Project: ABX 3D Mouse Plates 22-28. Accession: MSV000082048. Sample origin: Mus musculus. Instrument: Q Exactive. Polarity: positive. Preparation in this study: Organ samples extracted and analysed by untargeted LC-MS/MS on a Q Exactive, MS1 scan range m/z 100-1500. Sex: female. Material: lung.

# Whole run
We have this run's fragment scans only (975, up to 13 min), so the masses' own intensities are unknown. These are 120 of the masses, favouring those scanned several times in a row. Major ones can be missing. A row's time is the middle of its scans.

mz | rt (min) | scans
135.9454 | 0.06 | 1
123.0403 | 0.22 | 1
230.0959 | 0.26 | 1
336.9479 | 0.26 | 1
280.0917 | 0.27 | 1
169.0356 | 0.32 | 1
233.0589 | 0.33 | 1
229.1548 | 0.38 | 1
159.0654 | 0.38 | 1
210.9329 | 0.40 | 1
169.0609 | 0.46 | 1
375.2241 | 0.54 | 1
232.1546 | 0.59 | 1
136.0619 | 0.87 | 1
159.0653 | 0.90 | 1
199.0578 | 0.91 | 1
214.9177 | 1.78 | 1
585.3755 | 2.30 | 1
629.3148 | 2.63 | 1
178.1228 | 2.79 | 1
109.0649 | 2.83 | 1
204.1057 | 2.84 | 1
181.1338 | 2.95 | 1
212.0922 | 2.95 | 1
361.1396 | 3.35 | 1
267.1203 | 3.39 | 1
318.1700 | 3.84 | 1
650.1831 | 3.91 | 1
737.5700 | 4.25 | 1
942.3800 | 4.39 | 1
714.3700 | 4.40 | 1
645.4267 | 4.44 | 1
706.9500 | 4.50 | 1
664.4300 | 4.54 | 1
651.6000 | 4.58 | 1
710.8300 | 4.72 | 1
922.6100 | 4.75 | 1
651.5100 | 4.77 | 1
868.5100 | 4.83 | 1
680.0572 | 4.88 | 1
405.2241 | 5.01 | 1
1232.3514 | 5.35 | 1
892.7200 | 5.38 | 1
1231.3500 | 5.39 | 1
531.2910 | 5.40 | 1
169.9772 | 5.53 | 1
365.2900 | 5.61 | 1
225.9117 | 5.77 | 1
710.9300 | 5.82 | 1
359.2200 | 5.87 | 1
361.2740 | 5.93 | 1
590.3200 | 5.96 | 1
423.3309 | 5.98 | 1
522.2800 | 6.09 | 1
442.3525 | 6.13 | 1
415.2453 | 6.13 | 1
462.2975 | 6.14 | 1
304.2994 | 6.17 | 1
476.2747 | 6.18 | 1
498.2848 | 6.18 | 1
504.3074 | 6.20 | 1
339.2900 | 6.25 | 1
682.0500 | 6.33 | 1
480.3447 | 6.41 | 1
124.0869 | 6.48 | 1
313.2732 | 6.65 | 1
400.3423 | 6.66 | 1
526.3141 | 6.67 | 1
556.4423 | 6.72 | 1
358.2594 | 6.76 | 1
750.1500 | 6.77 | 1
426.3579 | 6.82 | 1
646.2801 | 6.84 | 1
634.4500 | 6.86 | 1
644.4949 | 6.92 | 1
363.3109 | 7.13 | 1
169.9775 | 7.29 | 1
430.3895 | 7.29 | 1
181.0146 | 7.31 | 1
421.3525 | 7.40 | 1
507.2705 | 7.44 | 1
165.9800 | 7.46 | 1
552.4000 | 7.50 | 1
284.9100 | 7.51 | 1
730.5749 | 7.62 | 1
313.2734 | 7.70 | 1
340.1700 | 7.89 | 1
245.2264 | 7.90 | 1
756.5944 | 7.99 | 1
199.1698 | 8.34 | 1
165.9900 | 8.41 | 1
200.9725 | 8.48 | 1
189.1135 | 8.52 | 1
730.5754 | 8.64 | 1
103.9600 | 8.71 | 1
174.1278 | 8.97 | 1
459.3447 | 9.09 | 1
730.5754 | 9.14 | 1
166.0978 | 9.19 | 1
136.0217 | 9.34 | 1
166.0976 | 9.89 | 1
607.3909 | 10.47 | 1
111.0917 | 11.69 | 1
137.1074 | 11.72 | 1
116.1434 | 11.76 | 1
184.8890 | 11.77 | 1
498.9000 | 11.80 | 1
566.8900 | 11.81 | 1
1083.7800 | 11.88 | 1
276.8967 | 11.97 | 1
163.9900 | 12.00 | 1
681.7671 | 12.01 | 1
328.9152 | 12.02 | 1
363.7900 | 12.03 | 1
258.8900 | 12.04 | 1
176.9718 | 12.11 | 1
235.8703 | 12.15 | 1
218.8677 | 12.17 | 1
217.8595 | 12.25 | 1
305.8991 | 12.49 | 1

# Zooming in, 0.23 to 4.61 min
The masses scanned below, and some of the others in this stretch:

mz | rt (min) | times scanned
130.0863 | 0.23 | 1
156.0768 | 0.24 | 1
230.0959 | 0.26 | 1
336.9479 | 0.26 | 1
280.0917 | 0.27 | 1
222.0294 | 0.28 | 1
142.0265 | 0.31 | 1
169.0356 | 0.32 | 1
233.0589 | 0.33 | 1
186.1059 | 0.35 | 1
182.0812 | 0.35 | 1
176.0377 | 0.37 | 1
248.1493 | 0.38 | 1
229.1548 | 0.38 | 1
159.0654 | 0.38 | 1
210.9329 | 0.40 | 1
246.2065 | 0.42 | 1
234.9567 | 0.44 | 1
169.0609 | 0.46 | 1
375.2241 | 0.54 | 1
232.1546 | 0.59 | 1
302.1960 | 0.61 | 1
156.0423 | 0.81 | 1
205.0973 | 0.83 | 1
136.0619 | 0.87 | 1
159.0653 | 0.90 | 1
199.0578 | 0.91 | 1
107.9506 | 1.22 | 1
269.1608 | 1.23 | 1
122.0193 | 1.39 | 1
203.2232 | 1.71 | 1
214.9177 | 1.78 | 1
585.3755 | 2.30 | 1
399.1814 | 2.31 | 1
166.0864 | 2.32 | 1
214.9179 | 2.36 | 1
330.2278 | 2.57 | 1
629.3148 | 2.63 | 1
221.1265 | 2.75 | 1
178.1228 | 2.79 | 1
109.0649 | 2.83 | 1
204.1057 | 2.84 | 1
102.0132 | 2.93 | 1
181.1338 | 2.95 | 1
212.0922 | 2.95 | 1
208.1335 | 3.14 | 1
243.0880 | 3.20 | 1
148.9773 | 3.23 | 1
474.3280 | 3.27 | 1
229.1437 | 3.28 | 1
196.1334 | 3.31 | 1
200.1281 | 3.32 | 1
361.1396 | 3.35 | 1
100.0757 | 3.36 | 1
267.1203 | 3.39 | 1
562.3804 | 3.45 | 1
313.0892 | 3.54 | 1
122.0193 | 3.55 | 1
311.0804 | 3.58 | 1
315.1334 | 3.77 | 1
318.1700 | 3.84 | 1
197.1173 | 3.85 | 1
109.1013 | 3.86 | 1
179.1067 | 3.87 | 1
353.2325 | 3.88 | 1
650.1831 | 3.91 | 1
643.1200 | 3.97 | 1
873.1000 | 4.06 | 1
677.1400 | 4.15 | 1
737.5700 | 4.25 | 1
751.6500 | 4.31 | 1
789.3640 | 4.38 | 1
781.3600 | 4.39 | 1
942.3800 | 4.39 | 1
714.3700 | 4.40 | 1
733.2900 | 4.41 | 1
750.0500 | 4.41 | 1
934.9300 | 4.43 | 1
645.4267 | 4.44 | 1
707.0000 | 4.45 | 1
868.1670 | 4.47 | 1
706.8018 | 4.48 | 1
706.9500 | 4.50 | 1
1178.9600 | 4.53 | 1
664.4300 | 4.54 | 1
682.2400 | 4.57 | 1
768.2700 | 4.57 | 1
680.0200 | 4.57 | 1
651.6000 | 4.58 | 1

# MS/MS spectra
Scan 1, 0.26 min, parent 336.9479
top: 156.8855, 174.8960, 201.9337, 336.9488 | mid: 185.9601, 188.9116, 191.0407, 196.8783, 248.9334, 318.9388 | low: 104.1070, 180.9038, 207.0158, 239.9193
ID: Reads as inorganic or metal-containing ion. Confidence 0.80.

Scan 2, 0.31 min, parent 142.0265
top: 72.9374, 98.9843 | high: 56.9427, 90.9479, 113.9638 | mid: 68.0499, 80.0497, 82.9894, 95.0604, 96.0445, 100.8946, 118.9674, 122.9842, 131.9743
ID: No annotation.

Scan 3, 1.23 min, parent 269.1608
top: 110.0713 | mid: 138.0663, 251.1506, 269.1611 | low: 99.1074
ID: Likely formula C12H20N4O3 ([M+H]+, ion C12H21N4O3+). Confidence 0.91.
Peak formulas, by exact mass: 110.0713 C5H8N3+ (loss of C7H13NO3); 138.0663 C6H8N3O+ (loss of C6H13NO2); 251.1506 C12H19N4O2+ (loss of H2O); 269.1611 C12H21N4O3+ (precursor)
Candidates for C12H20N4O3 [M+H]+, with the chance of each: Histidinyl-Leucine, CC(C)CC(NC(=O)C(N)Cc1c[nH]cn1)C(=O)O 24%; Histidinyl-Isoleucine, CCC(C)C(NC(=O)C(N)Cc1c[nH]cn1)C(=O)O 8%; none of these 68%

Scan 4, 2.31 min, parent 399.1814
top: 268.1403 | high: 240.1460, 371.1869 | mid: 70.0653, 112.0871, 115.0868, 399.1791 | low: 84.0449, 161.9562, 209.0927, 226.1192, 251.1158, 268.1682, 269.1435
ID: Mass differences fit CO to 371.1869. Low-mass fragments fit 115.0868 C5H11N2O+, 112.0871 C5H10N3+, 70.0653 C4H8N+. Ranked ion formulas (unconfirmed): C16H27N6O4S+ 0.10.

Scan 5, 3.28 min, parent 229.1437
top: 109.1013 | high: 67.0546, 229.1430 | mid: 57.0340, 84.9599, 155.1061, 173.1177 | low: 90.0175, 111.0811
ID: Likely formula C12H20O4 ([M+H]+, ion C12H21O4+). Confidence 0.97.
Peak formulas, by exact mass: 57.0340 C3H5O+ (loss of C9H16O3); 67.0546 C5H7+ (loss of C7H14O4); 109.1013 C8H13+ (loss of C4H8O4); 111.0811 C7H11O+ (loss of C5H10O3); 155.1061 C9H15O2+ (loss of C3H6O2); 173.1177 C9H17O3+ (loss of C3H4O); 229.1430 C12H21O4+ (precursor)

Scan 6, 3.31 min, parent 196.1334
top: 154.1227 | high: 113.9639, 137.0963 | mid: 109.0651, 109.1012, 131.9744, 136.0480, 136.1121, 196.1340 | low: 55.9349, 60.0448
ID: The ion is C11H18NO2+. Confidence 1.00.
Peak formulas, by exact mass: 109.0651 C7H9O+ (loss of C4H9NO); 109.1012 C8H13+ (loss of C3H5NO2); 136.1121 C9H14N+ (loss of C2H4O2); 137.0963 C9H13O+ (loss of C2H5NO); 154.1227 C9H16NO+ (loss of C2H2O); 196.1340 C11H18NO2+ (precursor)

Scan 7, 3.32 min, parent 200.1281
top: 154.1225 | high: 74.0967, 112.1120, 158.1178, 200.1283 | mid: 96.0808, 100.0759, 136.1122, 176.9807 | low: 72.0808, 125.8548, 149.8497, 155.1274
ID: Likely formula C10H17NO3 ([M+H]+, ion C10H18NO3+). Confidence 0.97.
Peak formulas, by exact mass: 72.0808 C4H10N+ (loss of C6H8O3); 74.0967 C4H12N+ (loss of C6H6O3); 96.0808 C6H10N+ (loss of C4H8O3); 100.0759 C5H10NO+ (loss of C5H8O2); 112.1120 C7H14N+ (loss of C3H4O3); 136.1122 C9H14N+ (loss of CH2O2 + H2O); 154.1225 C9H16NO+ (loss of CH2O2); 158.1178 C8H16NO2+ (loss of C2H2O); 200.1283 C10H18NO3+ (precursor)
Candidates for C10H17NO3 [M+H]+, with the chance of each: CC(=O)CC(C)=NC(C(=O)O)C(C)C (in silico) 15%; none of these 85%

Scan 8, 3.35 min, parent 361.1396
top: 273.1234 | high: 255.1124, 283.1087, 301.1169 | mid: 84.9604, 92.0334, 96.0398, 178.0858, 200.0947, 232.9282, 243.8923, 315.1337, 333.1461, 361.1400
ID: Likely formula C18H20N2O6 ([M+H]+, ion C18H21N2O6+). Confidence 0.93.
Peak formulas, by exact mass: 92.0334 C2H6NO3+; 178.0858 C10H12NO2+ (loss of C8H9NO4); 255.1124 C15H15N2O2+ (loss of C3H6O4); 273.1234 C15H17N2O3+ (loss of C3H4O3); 283.1087 C16H15N2O3+ (loss of C2H6O3); 315.1337 C17H19N2O4+ (loss of CH2O2); 361.1400 C18H21N2O6+ (precursor)
Candidates for C18H20N2O6 [M+H]+, with the chance of each: CC1=C(CCC(=O)O)C(=Cc2[nH]c(C=O)c(C)c2CCC(=O)O)NC1=O (in silico) 9%; Cc1c(-c2[nH]c(C=O)c(CCC(=O)O)c2C)[nH]c(C=O)c1CCC(=O)O (in silico) 3%; Cc1c(C=O)[nH]c(-c2[nH]c(C=O)c(C)c2CCC(=O)O)c1CCC(=O)O (in silico) 3%; none of these 85%

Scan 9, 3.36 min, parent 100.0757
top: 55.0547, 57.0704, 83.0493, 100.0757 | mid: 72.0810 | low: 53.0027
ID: The ion is C5H10NO+. Confidence 1.00.
Peak formulas, by exact mass: 55.0547 C4H7+ (loss of CH3NO); 57.0704 C4H9+ (loss of HNCO); 72.0810 C4H10N+ (loss of CO); 83.0493 C5H7O+ (loss of NH3); 100.0757 C5H10NO+ (precursor)

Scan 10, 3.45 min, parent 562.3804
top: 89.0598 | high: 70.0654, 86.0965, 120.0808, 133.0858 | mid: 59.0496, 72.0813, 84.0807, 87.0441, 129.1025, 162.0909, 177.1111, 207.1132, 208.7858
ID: The ion is C25H56NO12+. This scan alone may not settle the call. Confidence 0.96.
Peak formulas, by exact mass: 59.0496 C3H7O+; 87.0441 C4H7O2+; 89.0598 C4H9O2+; 133.0858 C6H13O3+; 162.0909 C10H12NO+

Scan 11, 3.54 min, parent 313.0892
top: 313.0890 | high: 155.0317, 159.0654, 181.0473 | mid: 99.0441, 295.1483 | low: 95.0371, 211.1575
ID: Likely formula C12H18O8 ([M+Na]+, ion C12H18NaO8+). Confidence 0.99.
Peak formulas, by exact mass: 99.0441 C5H7O2+; 155.0317 C5H8NaO4+ (loss of C7H10O4); 159.0654 C7H11O4+ (loss of C5H7NaO4); 181.0473 C7H10NaO4+ (loss of C5H8O4); 313.0890 C12H18NaO8+ (precursor)
Candidates for C12H18O8 [M+Na]+, with the chance of each: COC(=O)CCC(=O)OCCOC(=O)CCC(=O)OC 17%; 2-(2-acetyloxypropanoyloxy)ethyl 2-acetyloxypropanoate, CC(=O)OC(C)C(=O)OCCOC(=O)C(C)OC(C)=O 11%; 2,3-diacetyloxypropyl 2-acetyloxypropanoate, CC(=O)OCC(COC(=O)C(C)OC(C)=O)OC(C)=O 10%; 2-(3-acetyloxypropanoyloxy)ethyl 3-acetyloxypropanoate, CC(=O)OCCC(=O)OCCOC(=O)CCOC(C)=O 9%; none of these 53%

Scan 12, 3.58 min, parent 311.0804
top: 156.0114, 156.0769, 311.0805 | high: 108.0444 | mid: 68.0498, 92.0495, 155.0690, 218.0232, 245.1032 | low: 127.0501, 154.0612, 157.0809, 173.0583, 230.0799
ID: [M+H]+, C12H14N4O4S, COc1cc(NS(=O)(=O)c2ccc(N)cc2)nc(OC)n1, Sulfadimethoxine [level 2] Could also be Sulfadoxine (COc1ncnc(NS(=O)(=O)c2ccc(N)cc2)c1OC).
Peak formulas, by exact mass: 92.0495 C6H6N+; 108.0444 C6H6NO+; 127.0501 C5H7N2O2+ (loss of C7H8N2O2S); 154.0612 C6H8N3O2+ (loss of C6H7NO2S); 156.0114 C6H6NO2S+ (loss of C6H9N3O2); 156.0769 C6H10N3O2+ (loss of C6H5NO2S); 218.0232 C6H8N3O4S+ (loss of C6H7N); 245.1032 C12H13N4O2+ (loss of H2O2S); 311.0805 C12H15N4O4S+ (precursor)

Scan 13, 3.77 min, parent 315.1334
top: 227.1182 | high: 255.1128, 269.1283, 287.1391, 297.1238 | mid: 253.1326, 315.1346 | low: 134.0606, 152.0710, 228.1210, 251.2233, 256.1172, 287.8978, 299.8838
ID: Likely formula C17H18N2O4 ([M+H]+, ion C17H19N2O4+). Confidence 0.81. Class: Tetrapyrroles and derivatives.
Peak formulas, by exact mass: 152.0710 C8H10NO2+ (loss of C9H9NO2); 227.1182 C14H15N2O+ (loss of C3H4O3); 255.1128 C15H15N2O2+ (loss of C2H4O2); 269.1283 C16H17N2O2+ (loss of CH2O2); 287.1391 C16H19N2O3+ (loss of CO); 297.1238 C17H17N2O3+ (loss of H2O); 315.1346 C17H19N2O4+ (precursor)
Candidates for C17H18N2O4 [M+H]+, with the chance of each: C=CC1=C(C)C(=O)NC1=Cc1[nH]c(C=O)c(CCC(=O)O)c1C 23%; C=CC1=C(C)C(=Cc2[nH]c(C=O)c(CCC(=O)O)c2C)NC1=O 6%; none of these 71%

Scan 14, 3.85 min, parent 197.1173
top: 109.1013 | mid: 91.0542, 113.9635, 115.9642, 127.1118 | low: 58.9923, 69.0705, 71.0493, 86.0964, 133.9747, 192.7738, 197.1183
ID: The ion is C11H17O3+. Confidence 0.97.
Peak formulas, by exact mass: 91.0542 C7H7+ (loss of C4H10O3); 109.1013 C8H13+ (loss of C3H4O3); 127.1118 C8H15O+ (loss of C3H2O2); 197.1183 C11H17O3+ (precursor)

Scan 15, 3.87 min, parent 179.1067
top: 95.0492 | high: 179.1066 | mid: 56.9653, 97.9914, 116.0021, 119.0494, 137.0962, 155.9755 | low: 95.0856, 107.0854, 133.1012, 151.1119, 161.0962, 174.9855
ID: The ion is C11H15O2+. Confidence 1.00.
Peak formulas, by exact mass: 95.0492 C6H7O+ (loss of C5H8O); 119.0494 C8H7O+ (loss of C3H8O); 137.0962 C9H13O+ (loss of C2H2O); 151.1119 C10H15O+ (loss of CO); 179.1066 C11H15O2+ (precursor)

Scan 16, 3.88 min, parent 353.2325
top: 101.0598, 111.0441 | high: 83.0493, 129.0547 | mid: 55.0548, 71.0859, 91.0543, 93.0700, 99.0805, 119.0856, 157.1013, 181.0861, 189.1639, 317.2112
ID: The ion is C20H33O5+. Confidence 1.00.
Peak formulas, by exact mass: 55.0548 C4H7+; 71.0859 C5H11+; 83.0493 C5H7O+; 91.0543 C7H7+; 93.0700 C7H9+; 99.0805 C6H11O+; 101.0598 C5H9O2+; 111.0441 C6H7O2+; 119.0856 C9H11+; 129.0547 C6H9O3+; 157.1013 C12H13+; 181.0861 C10H13O3+ (loss of C10H20O2); 189.1639 C14H21+ (loss of C6H12O5); 317.2112 C20H29O3+ (loss of 2 H2O)

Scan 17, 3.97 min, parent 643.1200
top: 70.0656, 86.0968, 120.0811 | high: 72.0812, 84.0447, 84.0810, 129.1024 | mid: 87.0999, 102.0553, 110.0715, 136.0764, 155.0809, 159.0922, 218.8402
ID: Low-mass fragments fit 159.0922 C10H11N2+, 136.0764 C8H10NO+, 129.1024 C6H13N2O+, 120.0811 C8H10N+, 110.0715 C5H8N3+, 102.0553 C4H8NO2+, 86.0968 C5H12N+, 84.0810 C5H10N+, 84.0447 C4H6NO+, 72.0812 C4H10N+, 70.0656 C4H8N+.

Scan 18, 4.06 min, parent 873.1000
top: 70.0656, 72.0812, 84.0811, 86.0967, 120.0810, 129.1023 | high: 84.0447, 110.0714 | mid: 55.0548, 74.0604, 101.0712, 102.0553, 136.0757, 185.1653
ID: Low-mass fragments fit 136.0757 C8H10NO+, 129.1023 C6H13N2O+, 120.0810 C8H10N+, 110.0714 C5H8N3+, 102.0553 C4H8NO2+, 101.0712 C4H9N2O+, 86.0967 C5H12N+, 84.0811 C5H10N+, 84.0447 C4H6NO+, 74.0604 C3H8NO+, 72.0812 C4H10N+, 70.0656 C4H8N+, 55.0548 C4H7+.

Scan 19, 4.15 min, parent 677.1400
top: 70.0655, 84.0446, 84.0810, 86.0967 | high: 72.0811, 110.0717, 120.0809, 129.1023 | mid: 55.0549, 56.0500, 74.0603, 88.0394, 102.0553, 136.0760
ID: Low-mass fragments fit 136.0760 C8H10NO+, 129.1023 C6H13N2O+, 120.0809 C8H10N+, 110.0717 C5H8N3+, 102.0553 C4H8NO2+, 88.0394 C3H6NO2+, 86.0967 C5H12N+, 84.0810 C5H10N+, 84.0446 C4H6NO+, 74.0603 C3H8NO+, 72.0811 C4H10N+, 70.0655 C4H8N+, 56.0500 C3H6N+, 55.0549 C4H7+.

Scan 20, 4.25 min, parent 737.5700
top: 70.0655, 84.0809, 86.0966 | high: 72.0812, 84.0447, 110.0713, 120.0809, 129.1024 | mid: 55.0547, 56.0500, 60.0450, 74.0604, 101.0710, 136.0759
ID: Low-mass fragments fit 136.0759 C8H10NO+, 129.1024 C6H13N2O+, 120.0809 C8H10N+, 110.0713 C5H8N3+, 101.0710 C4H9N2O+, 86.0966 C5H12N+, 84.0809 C5H10N+, 84.0447 C4H6NO+, 74.0604 C3H8NO+, 72.0812 C4H10N+, 70.0655 C4H8N+, 60.0450 C2H6NO+, 56.0500 C3H6N+, 55.0547 C4H7+.

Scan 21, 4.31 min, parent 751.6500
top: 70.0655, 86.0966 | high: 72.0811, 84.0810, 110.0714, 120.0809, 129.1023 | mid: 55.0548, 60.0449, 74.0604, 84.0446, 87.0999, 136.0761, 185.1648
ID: Low-mass fragments fit 136.0761 C8H10NO+, 129.1023 C6H13N2O+, 120.0809 C8H10N+, 110.0714 C5H8N3+, 86.0966 C5H12N+, 84.0810 C5H10N+, 84.0446 C4H6NO+, 74.0604 C3H8NO+, 72.0811 C4H10N+, 70.0655 C4H8N+, 60.0449 C2H6NO+, 55.0548 C4H7+.

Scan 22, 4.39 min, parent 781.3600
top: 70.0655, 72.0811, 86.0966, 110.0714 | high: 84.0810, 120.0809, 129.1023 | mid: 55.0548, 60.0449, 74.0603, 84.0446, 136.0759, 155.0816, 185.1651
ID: Low-mass fragments fit 155.0816 C7H11N2O2+, 136.0759 C8H10NO+, 129.1023 C6H13N2O+, 120.0809 C8H10N+, 110.0714 C5H8N3+, 86.0966 C5H12N+, 84.0810 C5H10N+, 84.0446 C4H6NO+, 74.0603 C3H8NO+, 72.0811 C4H10N+, 70.0655 C4H8N+, 60.0449 C2H6NO+, 55.0548 C4H7+.

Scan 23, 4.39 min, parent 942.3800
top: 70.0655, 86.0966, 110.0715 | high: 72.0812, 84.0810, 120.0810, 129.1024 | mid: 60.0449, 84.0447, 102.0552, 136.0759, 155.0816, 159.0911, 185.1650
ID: Low-mass fragments fit 155.0816 C7H11N2O2+, 136.0759 C8H10NO+, 129.1024 C6H13N2O+, 120.0810 C8H10N+, 110.0715 C5H8N3+, 102.0552 C4H8NO2+, 86.0966 C5H12N+, 84.0810 C5H10N+, 84.0447 C4H6NO+, 72.0812 C4H10N+, 70.0655 C4H8N+, 60.0449 C2H6NO+.

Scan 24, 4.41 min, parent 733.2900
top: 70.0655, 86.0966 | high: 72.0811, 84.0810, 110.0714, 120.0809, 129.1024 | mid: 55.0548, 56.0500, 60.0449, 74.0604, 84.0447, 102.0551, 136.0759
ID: Low-mass fragments fit 136.0759 C8H10NO+, 129.1024 C6H13N2O+, 120.0809 C8H10N+, 110.0714 C5H8N3+, 102.0551 C4H8NO2+, 86.0966 C5H12N+, 84.0810 C5H10N+, 84.0447 C4H6NO+, 74.0604 C3H8NO+, 72.0811 C4H10N+, 70.0655 C4H8N+, 60.0449 C2H6NO+, 56.0500 C3H6N+, 55.0548 C4H7+. Ranked ion formulas (unconfirmed): C38H45N4O9S+ 0.09.

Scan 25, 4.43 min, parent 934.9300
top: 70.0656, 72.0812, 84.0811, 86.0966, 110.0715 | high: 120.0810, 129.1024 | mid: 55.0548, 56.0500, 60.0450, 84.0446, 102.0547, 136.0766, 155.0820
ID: Low-mass fragments fit 155.0820 C7H11N2O2+, 129.1024 C6H13N2O+, 120.0810 C8H10N+, 110.0715 C5H8N3+, 102.0547 C4H8NO2+, 86.0966 C5H12N+, 84.0811 C5H10N+, 84.0446 C4H6NO+, 72.0812 C4H10N+, 70.0656 C4H8N+, 60.0450 C2H6NO+, 56.0500 C3H6N+, 55.0548 C4H7+.

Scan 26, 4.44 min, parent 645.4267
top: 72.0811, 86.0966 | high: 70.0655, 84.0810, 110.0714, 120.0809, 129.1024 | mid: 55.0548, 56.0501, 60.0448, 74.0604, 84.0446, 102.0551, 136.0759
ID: Low-mass fragments fit 136.0759 C8H10NO+, 129.1024 C6H13N2O+, 120.0809 C8H10N+, 110.0714 C5H8N3+, 102.0551 C4H8NO2+, 86.0966 C5H12N+, 84.0810 C5H10N+, 84.0446 C4H6NO+, 74.0604 C3H8NO+, 72.0811 C4H10N+, 70.0655 C4H8N+, 60.0448 C2H6NO+, 56.0501 C3H6N+, 55.0548 C4H7+. Ranked ion formulas (unconfirmed): C40H57N2O5+ 0.27.

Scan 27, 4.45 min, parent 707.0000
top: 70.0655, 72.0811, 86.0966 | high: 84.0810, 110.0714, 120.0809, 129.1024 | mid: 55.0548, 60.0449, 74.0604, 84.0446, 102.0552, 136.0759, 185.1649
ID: Low-mass fragments fit 136.0759 C8H10NO+, 129.1024 C6H13N2O+, 120.0809 C8H10N+, 110.0714 C5H8N3+, 102.0552 C4H8NO2+, 86.0966 C5H12N+, 84.0810 C5H10N+, 84.0446 C4H6NO+, 74.0604 C3H8NO+, 72.0811 C4H10N+, 70.0655 C4H8N+, 60.0449 C2H6NO+, 55.0548 C4H7+.

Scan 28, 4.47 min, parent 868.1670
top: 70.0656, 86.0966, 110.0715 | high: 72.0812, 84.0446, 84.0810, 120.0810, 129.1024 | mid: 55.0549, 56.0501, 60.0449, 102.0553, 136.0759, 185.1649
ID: Low-mass fragments fit 136.0759 C8H10NO+, 129.1024 C6H13N2O+, 120.0810 C8H10N+, 110.0715 C5H8N3+, 102.0553 C4H8NO2+, 86.0966 C5H12N+, 84.0810 C5H10N+, 84.0446 C4H6NO+, 72.0812 C4H10N+, 70.0656 C4H8N+, 60.0449 C2H6NO+, 56.0501 C3H6N+, 55.0549 C4H7+.

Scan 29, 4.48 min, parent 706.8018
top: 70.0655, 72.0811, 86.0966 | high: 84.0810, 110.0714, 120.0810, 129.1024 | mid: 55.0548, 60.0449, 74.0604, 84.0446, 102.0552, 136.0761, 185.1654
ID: Low-mass fragments fit 136.0761 C8H10NO+, 129.1024 C6H13N2O+, 120.0810 C8H10N+, 110.0714 C5H8N3+, 102.0552 C4H8NO2+, 86.0966 C5H12N+, 84.0810 C5H10N+, 84.0446 C4H6NO+, 74.0604 C3H8NO+, 72.0811 C4H10N+, 70.0655 C4H8N+, 60.0449 C2H6NO+, 55.0548 C4H7+.

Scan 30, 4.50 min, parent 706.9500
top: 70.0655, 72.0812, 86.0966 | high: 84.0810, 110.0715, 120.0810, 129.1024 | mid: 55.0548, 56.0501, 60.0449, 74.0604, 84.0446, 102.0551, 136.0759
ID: Low-mass fragments fit 136.0759 C8H10NO+, 129.1024 C6H13N2O+, 120.0810 C8H10N+, 110.0715 C5H8N3+, 102.0551 C4H8NO2+, 86.0966 C5H12N+, 84.0810 C5H10N+, 84.0446 C4H6NO+, 74.0604 C3H8NO+, 72.0812 C4H10N+, 70.0655 C4H8N+, 60.0449 C2H6NO+, 56.0501 C3H6N+, 55.0548 C4H7+.

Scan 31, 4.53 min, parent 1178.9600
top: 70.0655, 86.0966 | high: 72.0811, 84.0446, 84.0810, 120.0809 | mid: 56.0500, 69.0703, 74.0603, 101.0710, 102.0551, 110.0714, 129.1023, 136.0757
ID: Low-mass fragments fit 136.0757 C8H10NO+, 129.1023 C6H13N2O+, 120.0809 C8H10N+, 110.0714 C5H8N3+, 102.0551 C4H8NO2+, 101.0710 C4H9N2O+, 86.0966 C5H12N+, 84.0810 C5H10N+, 84.0446 C4H6NO+, 74.0603 C3H8NO+, 72.0811 C4H10N+, 70.0655 C4H8N+, 69.0703 C5H9+, 56.0500 C3H6N+.

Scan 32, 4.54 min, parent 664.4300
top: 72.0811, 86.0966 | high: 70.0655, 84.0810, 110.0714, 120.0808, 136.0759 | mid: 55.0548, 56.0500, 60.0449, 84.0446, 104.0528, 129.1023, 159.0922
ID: Low-mass fragments fit 159.0922 C10H11N2+, 136.0759 C8H10NO+, 129.1023 C6H13N2O+, 120.0808 C8H10N+, 110.0714 C5H8N3+, 86.0966 C5H12N+, 84.0810 C5H10N+, 84.0446 C4H6NO+, 72.0811 C4H10N+, 70.0655 C4H8N+, 60.0449 C2H6NO+, 56.0500 C3H6N+, 55.0548 C4H7+.

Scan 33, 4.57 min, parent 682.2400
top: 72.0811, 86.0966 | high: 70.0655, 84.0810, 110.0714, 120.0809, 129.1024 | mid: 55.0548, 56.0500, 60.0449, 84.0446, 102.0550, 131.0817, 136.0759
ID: Low-mass fragments fit 136.0759 C8H10NO+, 131.0817 C5H11N2O2+, 129.1024 C6H13N2O+, 120.0809 C8H10N+, 110.0714 C5H8N3+, 102.0550 C4H8NO2+, 86.0966 C5H12N+, 84.0810 C5H10N+, 84.0446 C4H6NO+, 72.0811 C4H10N+, 70.0655 C4H8N+, 60.0449 C2H6NO+, 56.0500 C3H6N+, 55.0548 C4H7+. Ranked ion formulas (unconfirmed): C37H36N3O10+ 0.22.

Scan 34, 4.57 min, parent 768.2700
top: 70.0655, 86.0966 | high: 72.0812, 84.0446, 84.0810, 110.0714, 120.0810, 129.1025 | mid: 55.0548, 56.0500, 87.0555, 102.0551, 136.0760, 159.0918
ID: Low-mass fragments fit 159.0918 C10H11N2+, 136.0760 C8H10NO+, 129.1025 C6H13N2O+, 120.0810 C8H10N+, 110.0714 C5H8N3+, 102.0551 C4H8NO2+, 87.0555 C3H7N2O+, 86.0966 C5H12N+, 84.0810 C5H10N+, 84.0446 C4H6NO+, 72.0812 C4H10N+, 70.0655 C4H8N+, 56.0500 C3H6N+, 55.0548 C4H7+.

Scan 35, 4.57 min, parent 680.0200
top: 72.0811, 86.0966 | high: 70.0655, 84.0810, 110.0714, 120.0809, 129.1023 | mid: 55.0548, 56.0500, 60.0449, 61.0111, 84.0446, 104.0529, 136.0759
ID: Low-mass fragments fit 136.0759 C8H10NO+, 129.1023 C6H13N2O+, 120.0809 C8H10N+, 110.0714 C5H8N3+, 86.0966 C5H12N+, 84.0810 C5H10N+, 84.0446 C4H6NO+, 72.0811 C4H10N+, 70.0655 C4H8N+, 60.0449 C2H6NO+, 56.0500 C3H6N+, 55.0548 C4H7+.

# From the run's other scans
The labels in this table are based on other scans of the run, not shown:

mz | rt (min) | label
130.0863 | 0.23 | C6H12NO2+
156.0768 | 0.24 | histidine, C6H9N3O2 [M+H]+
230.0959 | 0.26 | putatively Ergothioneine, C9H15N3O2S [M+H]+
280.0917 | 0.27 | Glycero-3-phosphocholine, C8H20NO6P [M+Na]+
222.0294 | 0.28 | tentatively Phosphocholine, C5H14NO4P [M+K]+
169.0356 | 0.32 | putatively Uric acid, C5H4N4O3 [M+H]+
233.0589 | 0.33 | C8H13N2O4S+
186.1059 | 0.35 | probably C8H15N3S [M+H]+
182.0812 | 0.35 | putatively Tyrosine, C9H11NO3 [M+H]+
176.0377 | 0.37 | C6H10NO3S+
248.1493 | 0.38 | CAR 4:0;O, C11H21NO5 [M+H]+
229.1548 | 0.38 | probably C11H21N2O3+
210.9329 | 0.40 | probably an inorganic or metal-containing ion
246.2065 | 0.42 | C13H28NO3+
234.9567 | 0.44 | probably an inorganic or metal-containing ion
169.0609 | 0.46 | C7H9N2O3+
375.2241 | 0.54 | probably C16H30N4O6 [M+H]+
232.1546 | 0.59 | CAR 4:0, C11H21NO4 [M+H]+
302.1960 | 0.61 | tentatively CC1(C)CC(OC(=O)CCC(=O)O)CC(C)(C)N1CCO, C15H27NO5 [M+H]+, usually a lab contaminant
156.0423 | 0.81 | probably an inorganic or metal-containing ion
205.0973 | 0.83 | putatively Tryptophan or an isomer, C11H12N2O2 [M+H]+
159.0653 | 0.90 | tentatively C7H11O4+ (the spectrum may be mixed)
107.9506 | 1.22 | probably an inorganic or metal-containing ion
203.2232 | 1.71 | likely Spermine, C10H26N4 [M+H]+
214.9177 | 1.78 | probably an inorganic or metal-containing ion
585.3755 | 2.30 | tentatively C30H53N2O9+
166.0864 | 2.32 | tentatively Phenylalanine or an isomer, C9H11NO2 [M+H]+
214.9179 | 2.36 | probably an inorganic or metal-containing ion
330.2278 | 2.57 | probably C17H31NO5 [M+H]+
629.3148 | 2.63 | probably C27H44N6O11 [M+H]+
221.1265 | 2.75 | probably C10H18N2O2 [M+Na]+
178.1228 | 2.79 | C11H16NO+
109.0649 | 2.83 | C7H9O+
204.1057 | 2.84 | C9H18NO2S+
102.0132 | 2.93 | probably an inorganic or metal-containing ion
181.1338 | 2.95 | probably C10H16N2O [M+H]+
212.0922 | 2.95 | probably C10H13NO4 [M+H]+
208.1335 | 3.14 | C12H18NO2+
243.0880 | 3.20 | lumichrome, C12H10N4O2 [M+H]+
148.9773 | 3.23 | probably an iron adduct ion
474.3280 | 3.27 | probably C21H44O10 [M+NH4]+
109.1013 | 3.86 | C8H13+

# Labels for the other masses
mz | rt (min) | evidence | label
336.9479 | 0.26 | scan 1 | probably an inorganic or metal-containing ion
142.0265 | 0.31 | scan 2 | unassigned
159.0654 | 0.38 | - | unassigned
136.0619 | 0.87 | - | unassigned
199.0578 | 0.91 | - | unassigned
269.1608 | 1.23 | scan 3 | probably C12H20N4O3 [M+H]+
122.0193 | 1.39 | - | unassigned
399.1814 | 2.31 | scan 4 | unassigned
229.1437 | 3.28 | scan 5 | probably C12H20O4 [M+H]+
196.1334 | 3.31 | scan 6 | C11H18NO2+
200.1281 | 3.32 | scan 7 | probably C10H17NO3 [M+H]+
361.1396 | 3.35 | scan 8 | probably C18H20N2O6 [M+H]+
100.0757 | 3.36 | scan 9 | C5H10NO+
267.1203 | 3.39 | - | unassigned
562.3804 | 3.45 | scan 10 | probably C25H56NO12+
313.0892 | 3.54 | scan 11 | probably C12H18O8 [M+Na]+
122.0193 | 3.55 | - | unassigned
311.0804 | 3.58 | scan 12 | putatively Sulfadimethoxine or an isomer, C12H14N4O4S [M+H]+, often an added standard
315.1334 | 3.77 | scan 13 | probably C17H18N2O4 [M+H]+
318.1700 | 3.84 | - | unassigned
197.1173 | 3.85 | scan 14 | C11H17O3+
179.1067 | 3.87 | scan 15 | C11H15O2+
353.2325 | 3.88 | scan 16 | C20H33O5+
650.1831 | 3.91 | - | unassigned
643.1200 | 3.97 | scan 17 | unassigned
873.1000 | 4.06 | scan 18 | unassigned
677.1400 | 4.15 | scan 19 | unassigned
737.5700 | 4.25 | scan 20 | unassigned
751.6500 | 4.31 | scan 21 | unassigned
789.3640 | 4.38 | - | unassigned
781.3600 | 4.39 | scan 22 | unassigned
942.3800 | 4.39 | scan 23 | unassigned
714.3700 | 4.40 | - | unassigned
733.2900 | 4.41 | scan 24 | unassigned
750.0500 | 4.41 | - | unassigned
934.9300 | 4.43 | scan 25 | unassigned
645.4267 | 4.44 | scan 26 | unassigned
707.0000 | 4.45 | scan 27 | unassigned
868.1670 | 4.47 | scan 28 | unassigned
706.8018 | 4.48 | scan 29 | unassigned
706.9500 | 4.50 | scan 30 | unassigned
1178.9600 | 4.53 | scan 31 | unassigned
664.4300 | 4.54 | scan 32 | unassigned
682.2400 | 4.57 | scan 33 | unassigned
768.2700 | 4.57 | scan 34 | unassigned
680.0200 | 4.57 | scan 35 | unassigned
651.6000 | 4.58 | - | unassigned